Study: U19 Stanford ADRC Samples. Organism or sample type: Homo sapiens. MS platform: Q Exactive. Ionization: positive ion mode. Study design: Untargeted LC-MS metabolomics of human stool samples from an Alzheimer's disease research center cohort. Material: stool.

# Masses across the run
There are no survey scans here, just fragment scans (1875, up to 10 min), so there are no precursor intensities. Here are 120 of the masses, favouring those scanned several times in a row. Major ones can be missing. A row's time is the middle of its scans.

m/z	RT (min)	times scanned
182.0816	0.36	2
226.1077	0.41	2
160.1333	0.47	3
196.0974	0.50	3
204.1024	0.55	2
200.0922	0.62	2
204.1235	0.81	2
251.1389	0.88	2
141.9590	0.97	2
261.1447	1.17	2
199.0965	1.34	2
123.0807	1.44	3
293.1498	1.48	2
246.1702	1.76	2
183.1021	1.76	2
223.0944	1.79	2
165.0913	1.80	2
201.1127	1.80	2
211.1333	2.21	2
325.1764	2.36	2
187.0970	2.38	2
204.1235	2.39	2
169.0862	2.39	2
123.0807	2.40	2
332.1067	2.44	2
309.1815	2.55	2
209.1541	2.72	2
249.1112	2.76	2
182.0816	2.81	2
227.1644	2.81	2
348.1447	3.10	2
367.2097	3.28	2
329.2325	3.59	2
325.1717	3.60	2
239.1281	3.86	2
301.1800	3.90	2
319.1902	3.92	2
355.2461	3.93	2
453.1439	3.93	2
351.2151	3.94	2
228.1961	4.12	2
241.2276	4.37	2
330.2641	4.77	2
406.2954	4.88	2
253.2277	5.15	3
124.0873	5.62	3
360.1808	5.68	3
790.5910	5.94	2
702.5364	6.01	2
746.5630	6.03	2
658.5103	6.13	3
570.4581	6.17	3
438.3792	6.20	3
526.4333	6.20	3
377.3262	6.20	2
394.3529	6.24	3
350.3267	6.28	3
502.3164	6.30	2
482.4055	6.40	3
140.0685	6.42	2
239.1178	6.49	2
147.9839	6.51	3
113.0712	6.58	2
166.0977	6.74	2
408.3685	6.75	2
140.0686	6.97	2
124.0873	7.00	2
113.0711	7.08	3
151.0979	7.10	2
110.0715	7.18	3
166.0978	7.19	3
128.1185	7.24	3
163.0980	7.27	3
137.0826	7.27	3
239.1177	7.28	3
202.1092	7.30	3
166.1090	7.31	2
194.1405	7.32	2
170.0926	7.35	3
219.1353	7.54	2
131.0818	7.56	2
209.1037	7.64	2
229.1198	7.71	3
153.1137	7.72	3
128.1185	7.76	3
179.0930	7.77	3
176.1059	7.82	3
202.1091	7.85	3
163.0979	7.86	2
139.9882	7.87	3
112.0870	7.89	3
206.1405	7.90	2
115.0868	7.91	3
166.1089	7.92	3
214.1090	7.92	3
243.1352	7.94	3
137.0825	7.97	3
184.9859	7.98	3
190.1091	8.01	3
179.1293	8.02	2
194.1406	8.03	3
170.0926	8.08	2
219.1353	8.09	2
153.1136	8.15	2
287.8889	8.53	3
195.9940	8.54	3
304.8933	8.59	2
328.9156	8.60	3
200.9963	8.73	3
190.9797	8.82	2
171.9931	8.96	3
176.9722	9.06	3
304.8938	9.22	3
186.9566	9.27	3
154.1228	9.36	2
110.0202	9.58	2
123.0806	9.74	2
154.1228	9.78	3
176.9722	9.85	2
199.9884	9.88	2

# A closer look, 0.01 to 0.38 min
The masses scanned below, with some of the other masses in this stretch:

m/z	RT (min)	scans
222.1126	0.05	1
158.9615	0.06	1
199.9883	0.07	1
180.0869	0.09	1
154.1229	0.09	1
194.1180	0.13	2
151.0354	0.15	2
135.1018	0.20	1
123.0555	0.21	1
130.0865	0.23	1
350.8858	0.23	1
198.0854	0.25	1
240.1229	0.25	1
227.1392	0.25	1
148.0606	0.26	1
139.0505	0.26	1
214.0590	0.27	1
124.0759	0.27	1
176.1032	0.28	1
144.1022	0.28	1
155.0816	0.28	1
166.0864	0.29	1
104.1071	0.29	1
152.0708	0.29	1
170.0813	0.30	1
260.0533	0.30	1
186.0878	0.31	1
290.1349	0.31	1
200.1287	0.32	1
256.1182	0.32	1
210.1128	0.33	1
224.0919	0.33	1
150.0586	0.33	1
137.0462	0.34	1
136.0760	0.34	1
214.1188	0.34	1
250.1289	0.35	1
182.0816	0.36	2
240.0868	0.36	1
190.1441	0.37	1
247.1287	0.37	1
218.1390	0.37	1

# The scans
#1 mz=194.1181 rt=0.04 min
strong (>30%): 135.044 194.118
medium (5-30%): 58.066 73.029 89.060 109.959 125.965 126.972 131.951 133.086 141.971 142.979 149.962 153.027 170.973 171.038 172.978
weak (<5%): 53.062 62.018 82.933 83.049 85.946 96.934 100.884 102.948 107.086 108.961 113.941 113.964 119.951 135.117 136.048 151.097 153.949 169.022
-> Losses from the precursor: C3H9N to 135.044. Ion formula probably C11H16NO2+.

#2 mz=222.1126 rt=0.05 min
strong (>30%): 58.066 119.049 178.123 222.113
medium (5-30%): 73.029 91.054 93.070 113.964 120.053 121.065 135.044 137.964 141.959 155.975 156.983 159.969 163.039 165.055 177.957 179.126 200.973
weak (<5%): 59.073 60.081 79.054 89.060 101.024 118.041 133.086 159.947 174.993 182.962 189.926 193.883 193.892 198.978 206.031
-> Composition C12H16NO3+; not identified further. Estimated probability 1.00.

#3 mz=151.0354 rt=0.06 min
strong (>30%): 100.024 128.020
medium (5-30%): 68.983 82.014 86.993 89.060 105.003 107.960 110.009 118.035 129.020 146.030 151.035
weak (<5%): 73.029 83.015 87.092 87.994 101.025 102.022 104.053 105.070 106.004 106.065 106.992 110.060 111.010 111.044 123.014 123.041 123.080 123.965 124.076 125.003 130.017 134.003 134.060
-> Likely magnesium adduct ion: MgC5H7N2O2+. Estimated probability 0.79.

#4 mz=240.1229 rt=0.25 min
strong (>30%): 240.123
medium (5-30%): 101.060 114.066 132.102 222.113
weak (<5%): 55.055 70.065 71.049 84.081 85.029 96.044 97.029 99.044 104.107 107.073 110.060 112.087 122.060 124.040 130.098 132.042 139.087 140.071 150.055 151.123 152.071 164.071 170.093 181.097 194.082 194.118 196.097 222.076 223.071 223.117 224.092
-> Losses from the precursor: H2O to 222.113, CH2O2 to 194.118, C2H6O to 194.082. Composition C12H18NO4+; not identified further. This scan alone may not settle the call. Estimated probability 0.93.

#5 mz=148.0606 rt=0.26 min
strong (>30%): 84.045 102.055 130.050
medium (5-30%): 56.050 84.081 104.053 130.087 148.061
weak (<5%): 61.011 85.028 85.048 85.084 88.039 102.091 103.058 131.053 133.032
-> C5H9NO4, seen as [M+H]+. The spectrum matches glutamic acid, NC(CCC(=O)O)C(=O)O (MSI level 2). (Carboxylic acids and derivatives)

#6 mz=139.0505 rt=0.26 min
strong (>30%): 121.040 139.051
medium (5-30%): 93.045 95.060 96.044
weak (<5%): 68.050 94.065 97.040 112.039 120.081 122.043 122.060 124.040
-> Neutral formula C6H6N2O2 ([M+H]+); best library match Urocanic acid, SMILES O=C(O)C=Cc1c[nH]cn1. (Organoheterocyclic compounds > Azoles)

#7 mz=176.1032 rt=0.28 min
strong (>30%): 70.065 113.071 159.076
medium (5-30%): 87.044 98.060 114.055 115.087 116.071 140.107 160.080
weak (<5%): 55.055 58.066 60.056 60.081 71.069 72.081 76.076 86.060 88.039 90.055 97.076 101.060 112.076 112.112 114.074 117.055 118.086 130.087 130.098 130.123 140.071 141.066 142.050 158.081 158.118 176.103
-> Level 2: Citrulline | C6H13N3O3 | [M+H]+ | NC(=O)NCCCC(N)C(=O)O. Compound class: Carboxylic acids and derivatives.

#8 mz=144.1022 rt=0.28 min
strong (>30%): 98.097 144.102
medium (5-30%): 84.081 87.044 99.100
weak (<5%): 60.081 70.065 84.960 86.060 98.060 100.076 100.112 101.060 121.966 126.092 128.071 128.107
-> Composition C7H14NO2+; not identified further. Estimated probability 1.00.

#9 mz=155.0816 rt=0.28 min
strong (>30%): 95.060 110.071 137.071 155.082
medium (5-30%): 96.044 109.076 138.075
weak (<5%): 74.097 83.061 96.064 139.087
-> C7H11N2O2+; most likely C7H10N2O2 as [M+H]+. No structure assigned. Estimated probability 0.99.
Structure candidates for C7H10N2O2 [M+H]+, most likely first:
- 3-(1-methylimidazol-4-yl)propanoic acid, Cn1cnc(CCC(=O)O)c1, p=13%
- none of these, p=87%

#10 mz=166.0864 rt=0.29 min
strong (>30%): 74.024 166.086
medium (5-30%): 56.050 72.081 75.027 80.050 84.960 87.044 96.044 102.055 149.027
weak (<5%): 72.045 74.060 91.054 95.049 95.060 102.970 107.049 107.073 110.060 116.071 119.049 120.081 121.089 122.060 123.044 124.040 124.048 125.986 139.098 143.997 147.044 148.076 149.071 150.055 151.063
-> Composition C9H12NO2+; not identified further. Estimated probability 0.99.

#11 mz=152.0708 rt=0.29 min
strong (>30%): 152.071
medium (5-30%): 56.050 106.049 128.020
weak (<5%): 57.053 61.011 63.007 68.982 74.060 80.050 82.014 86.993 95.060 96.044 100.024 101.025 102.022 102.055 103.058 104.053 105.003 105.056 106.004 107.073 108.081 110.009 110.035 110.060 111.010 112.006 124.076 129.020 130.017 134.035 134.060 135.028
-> Losses from the precursor: H2O to 134.060, CO to 124.076, C2H2O to 110.060, CO2 to 108.081. Composition C8H10NO2+; not identified further.

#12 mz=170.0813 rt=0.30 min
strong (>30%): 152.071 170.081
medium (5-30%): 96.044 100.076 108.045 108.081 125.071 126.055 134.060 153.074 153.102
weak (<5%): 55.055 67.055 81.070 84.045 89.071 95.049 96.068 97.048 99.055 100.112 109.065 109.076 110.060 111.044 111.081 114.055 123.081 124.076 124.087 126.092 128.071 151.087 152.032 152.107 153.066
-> C8H12NO3+; most likely C8H11NO3 as [M+H]+. No structure assigned. Estimated probability 0.84.

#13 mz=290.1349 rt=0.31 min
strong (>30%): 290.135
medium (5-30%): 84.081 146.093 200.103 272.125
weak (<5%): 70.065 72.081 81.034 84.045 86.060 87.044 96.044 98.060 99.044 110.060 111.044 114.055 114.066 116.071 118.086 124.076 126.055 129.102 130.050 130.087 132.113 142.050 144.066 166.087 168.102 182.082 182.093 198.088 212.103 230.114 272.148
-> Ion formula probably C11H20N3O6+. Estimated probability 0.63.

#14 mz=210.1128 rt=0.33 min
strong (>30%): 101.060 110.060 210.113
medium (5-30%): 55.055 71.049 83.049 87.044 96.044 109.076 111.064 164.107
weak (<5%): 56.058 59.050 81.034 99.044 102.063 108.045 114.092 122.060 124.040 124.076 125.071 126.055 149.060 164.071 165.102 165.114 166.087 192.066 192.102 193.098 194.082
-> C11H16NO3+; most likely C11H15NO3 as [M+H]+. No structure assigned. Estimated probability 0.81.

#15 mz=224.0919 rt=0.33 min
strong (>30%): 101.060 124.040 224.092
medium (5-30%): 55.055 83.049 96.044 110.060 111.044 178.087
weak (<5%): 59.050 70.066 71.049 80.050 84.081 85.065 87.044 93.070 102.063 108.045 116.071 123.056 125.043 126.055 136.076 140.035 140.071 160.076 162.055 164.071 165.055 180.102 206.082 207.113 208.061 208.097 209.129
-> C11H14NO4+; most likely C11H14NO4 as [M]+. No structure assigned. Estimated probability 0.80.
Structure candidates for C11H14NO4 [M]+, most likely first:
- O=C(O)CCCC[n+]1cccc(C(=O)O)c1 (in silico), p=16%
- none of these, p=84%

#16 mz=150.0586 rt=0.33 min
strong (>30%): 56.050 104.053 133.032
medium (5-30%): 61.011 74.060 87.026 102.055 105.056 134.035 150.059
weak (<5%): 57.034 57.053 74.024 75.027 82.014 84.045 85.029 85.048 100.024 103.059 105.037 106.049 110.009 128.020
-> [M+H]+, C5H11NO2S, OC(=O)C(N)CCSC, Methionine [level 2] Stereochemistry is not determined. Belongs to Carboxylic acids and derivatives.

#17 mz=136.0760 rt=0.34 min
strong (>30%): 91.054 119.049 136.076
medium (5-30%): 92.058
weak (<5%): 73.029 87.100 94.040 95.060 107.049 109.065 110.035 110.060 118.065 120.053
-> Composition C8H10NO+; not identified further. Estimated probability 1.00.

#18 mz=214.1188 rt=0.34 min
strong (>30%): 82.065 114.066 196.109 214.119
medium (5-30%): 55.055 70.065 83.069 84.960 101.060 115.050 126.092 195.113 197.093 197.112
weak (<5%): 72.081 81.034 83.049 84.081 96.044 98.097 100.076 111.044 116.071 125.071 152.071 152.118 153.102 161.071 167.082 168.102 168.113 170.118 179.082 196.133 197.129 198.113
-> Composition C9H16N3O3+; not identified further. Estimated probability 0.97.

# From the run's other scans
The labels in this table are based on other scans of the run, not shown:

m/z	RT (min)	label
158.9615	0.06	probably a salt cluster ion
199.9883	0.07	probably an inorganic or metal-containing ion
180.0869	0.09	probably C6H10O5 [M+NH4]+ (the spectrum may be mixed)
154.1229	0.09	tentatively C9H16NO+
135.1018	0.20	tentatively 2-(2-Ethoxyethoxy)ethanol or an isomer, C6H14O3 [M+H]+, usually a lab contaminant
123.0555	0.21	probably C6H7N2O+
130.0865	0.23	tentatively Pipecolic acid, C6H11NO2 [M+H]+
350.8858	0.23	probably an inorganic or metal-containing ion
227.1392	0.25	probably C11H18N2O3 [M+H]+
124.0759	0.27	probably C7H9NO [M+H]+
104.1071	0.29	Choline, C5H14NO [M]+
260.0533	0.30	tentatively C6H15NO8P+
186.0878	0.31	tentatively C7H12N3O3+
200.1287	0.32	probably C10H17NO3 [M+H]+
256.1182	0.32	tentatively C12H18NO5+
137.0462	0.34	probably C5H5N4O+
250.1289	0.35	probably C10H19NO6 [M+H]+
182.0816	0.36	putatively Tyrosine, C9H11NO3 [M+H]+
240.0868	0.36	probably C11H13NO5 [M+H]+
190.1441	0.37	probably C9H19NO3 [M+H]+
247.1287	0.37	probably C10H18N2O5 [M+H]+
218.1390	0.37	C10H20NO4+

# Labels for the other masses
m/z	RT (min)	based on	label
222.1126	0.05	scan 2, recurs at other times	C12H16NO3+ (perhaps background, or a peak's tail)
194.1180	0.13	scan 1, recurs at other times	tentatively C11H16NO2+ (perhaps background, or a peak's tail)
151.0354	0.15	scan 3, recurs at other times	probably a magnesium adduct ion (perhaps background, or a peak's tail)
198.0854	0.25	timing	probably [M+Na]+ of the molecule that gives 176.1032 (putatively Citrulline)
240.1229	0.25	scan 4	probably C12H18NO4+
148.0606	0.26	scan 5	putatively glutamic acid, C5H9NO4 [M+H]+
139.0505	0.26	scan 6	putatively Urocanic acid, C6H6N2O2 [M+H]+
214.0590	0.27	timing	probably [M+K]+ of the molecule that gives 176.1032 (putatively Citrulline)
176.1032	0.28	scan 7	putatively Citrulline, C6H13N3O3 [M+H]+
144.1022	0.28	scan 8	C7H14NO2+
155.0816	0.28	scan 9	probably C7H10N2O2 [M+H]+
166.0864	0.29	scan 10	C9H12NO2+
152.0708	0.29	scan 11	probably C8H10NO2+
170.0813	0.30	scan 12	probably C8H11NO3 [M+H]+
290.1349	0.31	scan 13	tentatively C11H20N3O6+
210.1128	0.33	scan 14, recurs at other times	probably C11H15NO3 [M+H]+ (perhaps background, or a peak's tail)
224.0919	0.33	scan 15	probably C11H14NO4 [M]+
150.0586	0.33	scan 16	putatively Methionine, C5H11NO2S [M+H]+
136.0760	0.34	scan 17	C8H10NO+
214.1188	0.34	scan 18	C9H16N3O3+

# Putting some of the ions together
- At 0.28 min, 3 masses probably come from one molecule, putatively Citrulline (C6H13N3O3): 176.1032 [M+H]+, 198.0854 [M+Na]+ and 214.0590 [M+K]+.